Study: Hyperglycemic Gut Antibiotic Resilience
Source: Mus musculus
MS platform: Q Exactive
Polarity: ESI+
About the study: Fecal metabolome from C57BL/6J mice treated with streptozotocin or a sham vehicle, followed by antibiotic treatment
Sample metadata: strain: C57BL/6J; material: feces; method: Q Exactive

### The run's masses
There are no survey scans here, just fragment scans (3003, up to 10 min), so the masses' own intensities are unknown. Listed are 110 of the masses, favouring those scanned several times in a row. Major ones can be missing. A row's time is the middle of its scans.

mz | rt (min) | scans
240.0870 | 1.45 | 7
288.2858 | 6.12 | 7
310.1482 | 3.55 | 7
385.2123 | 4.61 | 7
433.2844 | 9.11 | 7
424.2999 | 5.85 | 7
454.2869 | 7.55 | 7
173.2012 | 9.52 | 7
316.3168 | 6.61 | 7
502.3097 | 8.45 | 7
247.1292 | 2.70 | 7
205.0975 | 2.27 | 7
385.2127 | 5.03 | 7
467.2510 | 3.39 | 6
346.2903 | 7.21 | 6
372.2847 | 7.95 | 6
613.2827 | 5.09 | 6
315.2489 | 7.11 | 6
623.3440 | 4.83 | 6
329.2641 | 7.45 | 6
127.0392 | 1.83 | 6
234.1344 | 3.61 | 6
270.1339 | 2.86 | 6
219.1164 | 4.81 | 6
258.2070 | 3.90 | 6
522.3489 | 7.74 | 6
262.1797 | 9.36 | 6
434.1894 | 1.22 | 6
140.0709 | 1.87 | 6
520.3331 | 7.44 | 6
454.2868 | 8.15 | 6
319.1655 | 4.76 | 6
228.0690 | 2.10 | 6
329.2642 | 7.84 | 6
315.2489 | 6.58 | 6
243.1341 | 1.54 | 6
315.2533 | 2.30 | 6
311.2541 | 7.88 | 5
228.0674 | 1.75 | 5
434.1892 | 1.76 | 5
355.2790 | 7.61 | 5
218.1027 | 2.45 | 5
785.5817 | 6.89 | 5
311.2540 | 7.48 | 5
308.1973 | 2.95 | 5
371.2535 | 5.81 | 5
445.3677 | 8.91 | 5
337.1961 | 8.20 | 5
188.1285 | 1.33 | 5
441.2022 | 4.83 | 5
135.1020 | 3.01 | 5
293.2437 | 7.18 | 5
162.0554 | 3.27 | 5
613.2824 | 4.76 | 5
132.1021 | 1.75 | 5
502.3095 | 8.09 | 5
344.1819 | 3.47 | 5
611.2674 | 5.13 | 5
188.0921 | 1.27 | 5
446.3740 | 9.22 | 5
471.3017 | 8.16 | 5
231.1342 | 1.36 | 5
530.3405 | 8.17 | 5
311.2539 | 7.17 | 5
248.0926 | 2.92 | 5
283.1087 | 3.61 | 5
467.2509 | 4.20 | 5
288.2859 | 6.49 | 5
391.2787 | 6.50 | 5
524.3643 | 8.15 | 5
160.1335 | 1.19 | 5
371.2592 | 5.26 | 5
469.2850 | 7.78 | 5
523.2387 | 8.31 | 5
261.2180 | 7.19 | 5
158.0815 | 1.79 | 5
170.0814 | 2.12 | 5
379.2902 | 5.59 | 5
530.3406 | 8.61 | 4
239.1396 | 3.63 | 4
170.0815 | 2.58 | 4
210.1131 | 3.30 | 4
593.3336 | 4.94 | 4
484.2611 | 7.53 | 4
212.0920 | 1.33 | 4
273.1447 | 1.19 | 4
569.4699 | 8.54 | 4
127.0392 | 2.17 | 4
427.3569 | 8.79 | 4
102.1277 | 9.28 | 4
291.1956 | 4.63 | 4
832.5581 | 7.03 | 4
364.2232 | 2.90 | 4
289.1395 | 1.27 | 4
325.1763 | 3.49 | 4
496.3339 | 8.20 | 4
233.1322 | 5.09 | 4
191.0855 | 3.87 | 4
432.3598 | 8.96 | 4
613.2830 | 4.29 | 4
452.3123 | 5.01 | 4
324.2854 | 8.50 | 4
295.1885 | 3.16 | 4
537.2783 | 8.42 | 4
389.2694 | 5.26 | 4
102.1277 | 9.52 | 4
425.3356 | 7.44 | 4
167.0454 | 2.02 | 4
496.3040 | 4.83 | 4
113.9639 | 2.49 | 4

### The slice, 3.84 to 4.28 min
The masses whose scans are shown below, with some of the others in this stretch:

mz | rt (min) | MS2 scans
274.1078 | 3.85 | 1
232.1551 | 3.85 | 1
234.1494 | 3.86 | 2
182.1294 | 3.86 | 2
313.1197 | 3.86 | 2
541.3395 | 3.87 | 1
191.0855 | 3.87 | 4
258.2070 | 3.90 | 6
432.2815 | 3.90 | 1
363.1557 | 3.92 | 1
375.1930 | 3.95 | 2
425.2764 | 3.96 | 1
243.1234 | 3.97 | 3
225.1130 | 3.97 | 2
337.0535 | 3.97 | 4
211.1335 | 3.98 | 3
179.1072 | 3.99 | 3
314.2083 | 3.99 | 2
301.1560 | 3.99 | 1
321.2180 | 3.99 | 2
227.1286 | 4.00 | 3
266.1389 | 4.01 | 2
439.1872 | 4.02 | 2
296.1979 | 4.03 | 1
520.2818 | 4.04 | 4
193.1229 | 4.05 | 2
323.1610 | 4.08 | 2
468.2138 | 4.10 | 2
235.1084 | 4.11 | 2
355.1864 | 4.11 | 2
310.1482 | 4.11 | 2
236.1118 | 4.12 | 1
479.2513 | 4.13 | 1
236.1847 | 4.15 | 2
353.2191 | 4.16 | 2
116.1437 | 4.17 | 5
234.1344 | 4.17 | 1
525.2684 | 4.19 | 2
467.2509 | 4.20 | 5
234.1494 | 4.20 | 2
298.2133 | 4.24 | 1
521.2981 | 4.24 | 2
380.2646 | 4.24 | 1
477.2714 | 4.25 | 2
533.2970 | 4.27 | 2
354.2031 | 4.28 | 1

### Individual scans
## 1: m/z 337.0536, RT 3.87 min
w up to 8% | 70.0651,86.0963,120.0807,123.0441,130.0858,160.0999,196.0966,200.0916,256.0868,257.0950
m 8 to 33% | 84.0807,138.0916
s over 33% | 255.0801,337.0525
Small ions: 123.0441 C7H7O2+, 120.0807 C8H10N+, 86.0963 C5H12N+, 84.0807 C5H10N+, 70.0651 C4H8N+. Commonly read as 84.0807 (lysine or pipecolate immonium), though other structures fit.

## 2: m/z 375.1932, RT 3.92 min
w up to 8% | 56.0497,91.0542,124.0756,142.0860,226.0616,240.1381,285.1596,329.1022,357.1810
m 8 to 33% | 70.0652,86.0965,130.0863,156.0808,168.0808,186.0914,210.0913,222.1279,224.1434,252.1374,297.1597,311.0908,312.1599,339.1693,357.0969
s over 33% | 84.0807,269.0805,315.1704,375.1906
Likely formula C20H26N2O5 ([M+H]+, ion C20H27N2O5+). This scan alone may not settle the call. Estimated probability 0.74.
Annotated peaks:
375.1906 precursor
357.1810 C20H25N2O4+ (H2O lost)
339.1693 C20H23N2O3+ (2 H2O lost)
315.1704 C18H23N2O3+ (C2H4O2 lost)
312.1599 C19H22NO3+ (CH5NO2 lost)
297.1597 C18H21N2O2+ (C2H6O3 lost)
285.1596 C17H21N2O2+ (C3H6O3 lost)
252.1374 C17H18NO+
240.1381 C16H18NO+
224.1434 C16H18N+
222.1279 C16H16N+
210.0913 C14H12NO+
186.0914 C12H12NO+
168.0808 C12H10N+
156.0808 C11H10N+
142.0860 C7H12NO2+
130.0863 C6H12NO2+
124.0756 C7H10NO+
91.0542 C7H7+
86.0965 C5H12N+
84.0807 C5H10N+
70.0652 C4H8N+
56.0497 C3H6N+

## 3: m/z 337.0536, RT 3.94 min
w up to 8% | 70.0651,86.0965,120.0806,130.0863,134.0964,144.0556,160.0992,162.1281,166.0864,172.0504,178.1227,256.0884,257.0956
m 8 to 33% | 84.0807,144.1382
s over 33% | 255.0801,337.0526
Neutral losses: SO3 to 257.0956. Small ions: 144.0556 C8H6N3+, 134.0964 C9H12N+, 120.0806 C8H10N+, 84.0807 C5H10N+, 70.0651 C4H8N+. Commonly read as 84.0807 (lysine or pipecolate immonium), though other structures fit.

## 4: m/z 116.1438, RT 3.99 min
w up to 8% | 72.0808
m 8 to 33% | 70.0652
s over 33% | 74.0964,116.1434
Likely formula C7H17N ([M+H]+, ion C7H18N+). Estimated probability 0.88.
Annotated peaks:
116.1434 precursor
74.0964 C4H12N+ (C3H6 lost)
72.0808 C4H10N+ (C3H8 lost)

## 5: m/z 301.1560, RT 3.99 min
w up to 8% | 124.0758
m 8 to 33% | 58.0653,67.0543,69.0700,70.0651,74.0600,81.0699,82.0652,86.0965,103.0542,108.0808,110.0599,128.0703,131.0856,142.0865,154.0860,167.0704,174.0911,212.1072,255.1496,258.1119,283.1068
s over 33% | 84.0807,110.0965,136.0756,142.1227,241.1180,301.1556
Neutral losses: CH2O2 to 255.1496. Ranked ion formulas (unconfirmed): C17H21N2O3+, score 0.72. The first would be C17H20N2O3 as [M+H]+. Assuming C17H21N2O3+: peaks explained: 258.1119 C15H16NO3+, 255.1496 C16H19N2O+, 212.1072 C14H14NO+, 174.0911 C11H12NO+, 167.0704 C9H11O3+, 154.0860 C8H12NO2+, 142.1227 C8H16NO+, 142.0865 C7H12NO2+, 136.0756 C8H10NO+, 131.0856 C10H11+, 128.0703 C6H10NO2+, 124.0758 C7H10NO+, 110.0965 C7H12N+, 110.0599 C6H8NO+, 108.0808 C7H10N+, 103.0542 C8H7+, 86.0965 C5H12N+, 84.0807 C5H10N+, 82.0652 C5H8N+, 81.0699 C6H9+, 74.0600 C3H8NO+, 70.0651 C4H8N+, 69.0700 C5H9+, 67.0543 C5H7+, 58.0653 C3H8N+.

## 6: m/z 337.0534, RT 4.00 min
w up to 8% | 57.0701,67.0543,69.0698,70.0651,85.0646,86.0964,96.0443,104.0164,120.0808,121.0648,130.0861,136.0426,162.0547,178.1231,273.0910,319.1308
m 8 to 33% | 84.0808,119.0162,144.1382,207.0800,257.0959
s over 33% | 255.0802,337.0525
Neutral losses: SO3 to 257.0959. Small ions: 121.0648 C8H9O+, 120.0808 C8H10N+, 96.0443 C5H6NO+, 86.0964 C5H12N+, 84.0808 C5H10N+, 70.0651 C4H8N+, 67.0543 C5H7+, 57.0701 C4H9+. Commonly read as 84.0808 (lysine or pipecolate immonium), though other structures fit.

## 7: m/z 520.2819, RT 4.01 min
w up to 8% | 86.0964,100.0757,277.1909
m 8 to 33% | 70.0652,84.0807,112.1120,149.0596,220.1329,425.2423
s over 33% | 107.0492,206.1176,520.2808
Small ions: 112.1120 C7H14N+, 107.0492 C7H7O+, 100.0757 C5H10NO+, 86.0964 C5H12N+, 84.0807 C5H10N+, 70.0652 C4H8N+. Commonly read as 84.0807 (lysine or pipecolate immonium), though other structures fit. Ranked ion formulas (unconfirmed): C30H38N3O5+, score 0.31.

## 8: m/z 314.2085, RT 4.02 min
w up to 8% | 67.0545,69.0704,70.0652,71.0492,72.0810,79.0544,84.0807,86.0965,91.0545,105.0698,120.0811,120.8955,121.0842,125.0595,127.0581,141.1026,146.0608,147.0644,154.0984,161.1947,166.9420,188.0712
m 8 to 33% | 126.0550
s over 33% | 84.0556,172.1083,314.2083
Likely formula C15H27N3O4 ([M+H]+, ion C15H28N3O4+). Estimated probability 0.70.
Annotated peaks:
314.2083 precursor
172.1083 C7H14N3O2+
154.0984 C7H12N3O+
147.0644 C6H11O4+
146.0608 C9H8NO+
141.1026 C7H13N2O+
126.0550 C6H8NO2+
125.0595 C7H9O2+
120.0811 C8H10N+
105.0698 C8H9+
91.0545 C7H7+
86.0965 C5H12N+
84.0807 C5H10N+
84.0556 C3H6N3+
79.0544 C6H7+
72.0810 C4H10N+
71.0492 C4H7O+
70.0652 C4H8N+
69.0704 C5H9+
67.0545 C5H7+
Chance of each structure for C15H27N3O4 [M+H]+:
45% CC(C)=CCCC(C(=O)O)C1CN(CC(O)CCO)C(=N)N1
3% CC(C)CC1CC(C(=O)O)C2CN(CC(O)CCO)C(=N)N12 (in silico)
52% not listed

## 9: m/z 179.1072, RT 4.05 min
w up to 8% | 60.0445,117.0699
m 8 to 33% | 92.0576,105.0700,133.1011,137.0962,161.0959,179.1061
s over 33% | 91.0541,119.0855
Likely formula C11H14O2 ([M+H]+, ion C11H15O2+). Estimated probability 0.77.
Annotated peaks:
179.1061 precursor
161.0959 C11H13O+ (H2O lost)
137.0962 C9H13O+ (C2H2O lost)
133.1011 C10H13+ (CH2O2 lost)
119.0855 C9H11+ (C2H4O2 lost)
117.0699 C9H9+ (C2H6O2 lost)
105.0700 C8H9+ (C3H6O2 lost)
91.0541 C7H7+ (C4H8O2 lost)

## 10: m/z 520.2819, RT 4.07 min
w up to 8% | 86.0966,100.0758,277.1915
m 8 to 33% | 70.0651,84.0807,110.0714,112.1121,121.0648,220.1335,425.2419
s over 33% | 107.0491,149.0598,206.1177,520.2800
Small ions: 121.0648 C8H9O+, 112.1121 C7H14N+, 110.0714 C5H8N3+, 107.0491 C7H7O+, 84.0807 C5H10N+, 70.0651 C4H8N+. Commonly read as 84.0807 (lysine or pipecolate immonium), though other structures fit. Ranked ion formulas (unconfirmed): C30H38N3O5+, score 0.31.

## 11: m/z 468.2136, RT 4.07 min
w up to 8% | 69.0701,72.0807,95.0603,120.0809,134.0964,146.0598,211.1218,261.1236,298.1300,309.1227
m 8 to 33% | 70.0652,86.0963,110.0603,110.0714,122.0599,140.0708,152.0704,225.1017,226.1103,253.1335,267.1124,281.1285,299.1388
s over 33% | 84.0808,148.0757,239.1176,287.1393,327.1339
Ranked ion formulas (unconfirmed): C25H30N3O6+, score 0.70. The first would be C25H29N3O6 as [M+H]+. Assuming C25H30N3O6+: assigned ions: 327.1339 C18H19N2O4+, 309.1227 C18H17N2O3+, 299.1388 C17H19N2O3+, 298.1300 C14H20NO6+, 287.1393 C16H19N2O3+, 281.1285 C17H17N2O2+, 267.1124 C16H15N2O2+, 261.1236 C14H17N2O3+, 253.1335 C16H17N2O+, 239.1176 C15H15N2O+, 225.1017 C14H13N2O+, 152.0704 C8H10NO2+, 148.0757 C9H10NO+, 146.0598 C9H8NO+, 140.0708 C7H10NO2+, 134.0964 C9H12N+, 122.0599 C7H8NO+, 120.0809 C8H10N+, 110.0714 C5H8N3+, 110.0603 C6H8NO+, 95.0603 C5H7N2+, 86.0963 C5H12N+, 84.0808 C5H10N+, 72.0807 C4H10N+, 70.0652 C4H8N+, 69.0701 C5H9+.

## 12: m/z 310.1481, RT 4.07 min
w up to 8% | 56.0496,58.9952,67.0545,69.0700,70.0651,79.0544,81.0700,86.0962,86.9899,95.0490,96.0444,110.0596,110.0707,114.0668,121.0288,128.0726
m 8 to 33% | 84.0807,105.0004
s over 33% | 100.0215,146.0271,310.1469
Ranked ion formulas (unconfirmed): C16H24NO3S+, score 0.81. The first would be C16H23NO3S as [M+H]+. Assuming C16H24NO3S+: peaks explained: 146.0271 C5H8NO2S+, 121.0288 C7H5O2+, 110.0596 C6H8NO+, 105.0004 C3H5O2S+, 100.0215 C4H6NS+, 96.0444 C5H6NO+, 95.0490 C6H7O+, 86.9899 C3H3OS+, 86.0962 C5H12N+, 84.0807 C5H10N+, 81.0700 C6H9+, 79.0544 C6H7+, 70.0651 C4H8N+, 69.0700 C5H9+, 67.0545 C5H7+, 58.9952 C2H3S+, 56.0496 C3H6N+.

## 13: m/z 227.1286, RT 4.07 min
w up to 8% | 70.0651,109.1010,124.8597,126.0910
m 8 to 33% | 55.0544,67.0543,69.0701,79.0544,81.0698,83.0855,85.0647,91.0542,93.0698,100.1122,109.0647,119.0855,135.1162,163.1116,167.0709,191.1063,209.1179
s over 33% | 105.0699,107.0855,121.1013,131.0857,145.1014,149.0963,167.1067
Likely formula C12H18O4 ([M+H]+, ion C12H19O4+). Estimated probability 0.83.
Annotated peaks:
209.1179 C12H17O3+ (H2O lost)
191.1063 C12H15O2+ (2 H2O lost)
167.1067 C10H15O2+ (C2H4O2 lost)
167.0709 C9H11O3+ (C3H8O lost)
163.1116 C11H15O+ (CH2O2 + H2O lost)
149.0963 C10H13O+ (C2H6O3 lost)
145.1014 C11H13+
135.1162 C10H15+ (C2H4O4 lost)
131.0857 C10H11+
121.1013 C9H13+
119.0855 C9H11+
109.1010 C8H13+
109.0647 C7H9O+
107.0855 C8H11+
105.0699 C8H9+
93.0698 C7H9+
91.0542 C7H7+
85.0647 C5H9O+
83.0855 C6H11+
81.0698 C6H9+
79.0544 C6H7+
69.0701 C5H9+
67.0543 C5H7+
55.0544 C4H7+

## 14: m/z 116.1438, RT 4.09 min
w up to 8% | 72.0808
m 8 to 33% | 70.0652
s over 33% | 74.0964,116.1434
Likely formula C7H17N ([M+H]+, ion C7H18N+). Estimated probability 0.88. Class: Organonitrogen compounds.
Annotated peaks:
116.1434 precursor
74.0964 C4H12N+ (C3H6 lost)
72.0808 C4H10N+ (C3H8 lost)
Chance of each structure for C7H17N [M+H]+:
17% Butylisopropylamine, CCCCNC(C)C
3% methanidyl(dipropyl)azanium, [CH2-][NH+](CCC)CCC
80% not listed

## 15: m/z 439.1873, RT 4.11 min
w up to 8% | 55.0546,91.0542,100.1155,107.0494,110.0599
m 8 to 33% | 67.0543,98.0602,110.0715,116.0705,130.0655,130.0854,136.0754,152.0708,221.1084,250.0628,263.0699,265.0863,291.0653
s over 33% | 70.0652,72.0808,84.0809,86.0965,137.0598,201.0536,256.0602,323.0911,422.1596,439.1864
Best ion formula, uncertain: C24H27N2O6+. Estimated probability 0.53.
Annotated peaks:
439.1864 precursor
422.1596 C24H24NO6+ (NH3 lost)
323.0911 C19H15O5+
291.0653 C18H11O4+
265.0863 C17H13O3+
263.0699 C17H11O3+
256.0602 C14H10NO4+
250.0628 C16H10O3+•
152.0708 C8H10NO2+
137.0598 C8H9O2+
136.0754 C8H10NO+
130.0854 C6H12NO2+
130.0655 C9H8N+
116.0705 C5H10NO2+
110.0599 C6H8NO+
107.0494 C7H7O+
98.0602 C5H8NO+
91.0542 C7H7+
86.0965 C5H12N+
84.0809 C5H10N+
72.0808 C4H10N+
70.0652 C4H8N+
67.0543 C5H7+
55.0546 C4H7+

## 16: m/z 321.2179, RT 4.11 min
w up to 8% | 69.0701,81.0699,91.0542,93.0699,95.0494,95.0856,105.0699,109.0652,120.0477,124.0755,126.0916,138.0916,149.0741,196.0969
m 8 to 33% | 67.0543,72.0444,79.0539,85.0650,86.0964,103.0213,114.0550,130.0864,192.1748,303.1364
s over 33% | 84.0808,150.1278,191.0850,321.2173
Neutral losses: C5H7NO3 to 192.1748. Small ions: 150.1278 C10H16N+, 138.0916 C8H12NO+, 130.0864 C6H12NO2+, 126.0916 C7H12NO+, 114.0550 C5H8NO2+, 109.0652 C7H9O+, 105.0699 C8H9+, 95.0856 C7H11+, 95.0494 C6H7O+, 93.0699 C7H9+, 91.0542 C7H7+, 86.0964 C5H12N+, 85.0650 C5H9O+, 84.0808 C5H10N+, 81.0699 C6H9+, 79.0539 C6H7+, 72.0444 C3H6NO+, 69.0701 C5H9+, 67.0543 C5H7+. Commonly read as 86.0964 (leucine or isoleucine immonium), 84.0808 (lysine or pipecolate immonium), though other structures fit. Ranked ion formulas (unconfirmed): C18H29N2O3+, score 0.14.

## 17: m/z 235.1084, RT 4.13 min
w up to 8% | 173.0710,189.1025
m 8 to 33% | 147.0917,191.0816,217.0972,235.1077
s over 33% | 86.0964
Best ion formula, uncertain: C12H15N2O3+. This spectrum alone may not be enough to confirm it.

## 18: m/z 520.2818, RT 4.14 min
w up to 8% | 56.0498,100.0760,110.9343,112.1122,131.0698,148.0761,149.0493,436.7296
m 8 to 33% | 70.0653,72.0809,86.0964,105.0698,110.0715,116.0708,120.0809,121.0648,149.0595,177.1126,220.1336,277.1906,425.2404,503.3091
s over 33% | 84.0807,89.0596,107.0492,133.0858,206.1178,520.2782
Small ions: 133.0858 C6H13O3+, 121.0648 C8H9O+, 120.0809 C8H10N+, 116.0708 C5H10NO2+, 112.1122 C7H14N+, 107.0492 C7H7O+, 105.0698 C8H9+, 100.0760 C5H10NO+, 89.0596 C4H9O2+, 86.0964 C5H12N+, 84.0807 C5H10N+, 72.0809 C4H10N+, 70.0653 C4H8N+, 56.0498 C3H6N+. Commonly read as 133.0858 (polyethylene glycol unit), 89.0596 (polyethylene glycol unit), 84.0807 (lysine or pipecolate immonium), though other structures fit.

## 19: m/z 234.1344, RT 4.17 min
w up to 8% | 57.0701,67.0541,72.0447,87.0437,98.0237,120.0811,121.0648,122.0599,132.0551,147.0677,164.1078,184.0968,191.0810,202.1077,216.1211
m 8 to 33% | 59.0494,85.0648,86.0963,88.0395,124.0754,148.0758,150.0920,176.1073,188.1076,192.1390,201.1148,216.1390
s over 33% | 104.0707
Tentatively Methyl pantothenate, COC(=O)CCNC(=O)C(O)C(C)(C)CO (C10H19NO5, [M+H]+). This scan alone may not settle the call. Estimated probability 0.55.
Annotated peaks:
202.1077 C9H16NO4+ (CH4O lost)
184.0968 C9H14NO3+
150.0920 C9H12NO+
148.0758 C9H10NO+
124.0754 C7H10NO+
122.0599 C7H8NO+
121.0648 C8H9O+
120.0811 C8H10N+
104.0707 C4H10NO2+
98.0237 C4H4NO2+
88.0395 C3H6NO2+
87.0437 C4H7O2+
86.0963 C5H12N+
85.0648 C5H9O+
72.0447 C3H6NO+
67.0541 C5H7+
59.0494 C3H7O+
57.0701 C4H9+
Chance of each structure for C10H19NO5 [M+H]+:
55% Methyl pantothenate, COC(=O)CCNC(=O)C(O)C(C)(C)CO
45% not listed

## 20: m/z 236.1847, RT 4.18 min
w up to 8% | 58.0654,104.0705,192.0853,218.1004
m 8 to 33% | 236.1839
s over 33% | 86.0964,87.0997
Likely formula C14H22N2O ([M+H]+, ion C14H23N2O+). What was isolated is the M+1 isotope of that ion. Estimated probability 0.90.

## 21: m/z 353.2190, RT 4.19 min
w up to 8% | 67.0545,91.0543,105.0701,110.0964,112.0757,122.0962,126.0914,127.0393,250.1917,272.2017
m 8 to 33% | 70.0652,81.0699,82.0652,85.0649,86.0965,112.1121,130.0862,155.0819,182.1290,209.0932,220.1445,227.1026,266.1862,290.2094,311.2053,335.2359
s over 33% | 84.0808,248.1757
Small ions: 155.0819 C7H11N2O2+, 130.0862 C6H12NO2+, 127.0393 C6H7O3+, 126.0914 C7H12NO+, 122.0962 C8H12N+, 112.1121 C7H14N+, 112.0757 C6H10NO+, 110.0964 C7H12N+, 105.0701 C8H9+, 91.0543 C7H7+, 86.0965 C5H12N+, 85.0649 C5H9O+, 84.0808 C5H10N+, 82.0652 C5H8N+, 81.0699 C6H9+, 70.0652 C4H8N+, 67.0545 C5H7+. Commonly read as 84.0808 (lysine or pipecolate immonium), though other structures fit. Ranked ion formulas (unconfirmed): C17H29N4O4+, score 0.26.

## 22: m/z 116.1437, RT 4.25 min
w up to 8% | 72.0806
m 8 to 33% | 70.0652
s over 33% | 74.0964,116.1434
Likely formula C7H17N ([M+H]+, ion C7H18N+). Estimated probability 0.88.
Annotated peaks:
116.1434 precursor
74.0964 C4H12N+ (C3H6 lost)
72.0806 C4H10N+ (C3H8 lost)
Chance of each structure for C7H17N [M+H]+:
17% Butylisopropylamine, CCCCNC(C)C
3% methanidyl(dipropyl)azanium, [CH2-][NH+](CCC)CCC
80% not listed

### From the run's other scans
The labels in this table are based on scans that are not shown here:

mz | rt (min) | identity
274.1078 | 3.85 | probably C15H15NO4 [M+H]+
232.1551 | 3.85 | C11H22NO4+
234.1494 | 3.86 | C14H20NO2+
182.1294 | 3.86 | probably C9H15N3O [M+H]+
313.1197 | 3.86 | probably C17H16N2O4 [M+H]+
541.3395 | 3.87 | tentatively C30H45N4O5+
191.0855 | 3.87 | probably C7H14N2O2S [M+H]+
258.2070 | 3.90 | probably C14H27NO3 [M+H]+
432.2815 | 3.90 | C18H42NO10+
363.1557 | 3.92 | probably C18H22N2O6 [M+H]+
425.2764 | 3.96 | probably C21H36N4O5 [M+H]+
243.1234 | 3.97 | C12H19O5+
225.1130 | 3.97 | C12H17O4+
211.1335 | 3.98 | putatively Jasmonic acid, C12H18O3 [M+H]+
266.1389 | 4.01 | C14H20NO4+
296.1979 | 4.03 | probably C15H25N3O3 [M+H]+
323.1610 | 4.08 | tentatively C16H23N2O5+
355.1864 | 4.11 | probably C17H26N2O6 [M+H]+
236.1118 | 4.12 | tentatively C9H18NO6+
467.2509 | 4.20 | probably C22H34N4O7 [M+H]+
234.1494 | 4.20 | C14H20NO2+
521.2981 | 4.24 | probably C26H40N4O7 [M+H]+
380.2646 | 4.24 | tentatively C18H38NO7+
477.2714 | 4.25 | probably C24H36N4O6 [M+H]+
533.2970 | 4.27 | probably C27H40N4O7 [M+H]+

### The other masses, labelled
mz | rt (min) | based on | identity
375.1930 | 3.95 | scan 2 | probably C20H26N2O5 [M+H]+
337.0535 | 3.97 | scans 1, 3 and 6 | unknown
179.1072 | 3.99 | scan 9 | probably C11H14O2 [M+H]+
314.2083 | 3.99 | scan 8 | probably C15H27N3O4 [M+H]+
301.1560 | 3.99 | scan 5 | unknown
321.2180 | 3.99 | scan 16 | unknown
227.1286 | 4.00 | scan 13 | probably C12H18O4 [M+H]+
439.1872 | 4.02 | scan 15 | tentatively C24H27N2O6+
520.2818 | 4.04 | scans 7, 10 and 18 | unknown
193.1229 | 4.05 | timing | probably [M+H-H2O]+ of the molecule that gives 211.1335 (putatively Jasmonic acid)
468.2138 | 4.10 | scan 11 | unknown
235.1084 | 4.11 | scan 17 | tentatively C12H15N2O3+
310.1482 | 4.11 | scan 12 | unknown
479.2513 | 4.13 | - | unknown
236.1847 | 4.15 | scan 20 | perhaps an isotope peak of C14H23N2O+
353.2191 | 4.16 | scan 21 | unknown
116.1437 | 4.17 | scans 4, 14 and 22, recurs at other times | probably C7H17N [M+H]+ (perhaps background, or a peak's tail)
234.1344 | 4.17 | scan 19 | tentatively Methyl pantothenate, C10H19NO5 [M+H]+
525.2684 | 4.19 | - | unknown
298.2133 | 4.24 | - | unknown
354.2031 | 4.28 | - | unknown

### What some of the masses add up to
- At 3.98 min, 2 masses probably come from one molecule, putatively Jasmonic acid (C12H18O3): 211.1335 [M+H]+ and 193.1229 [M+H-H2O]+.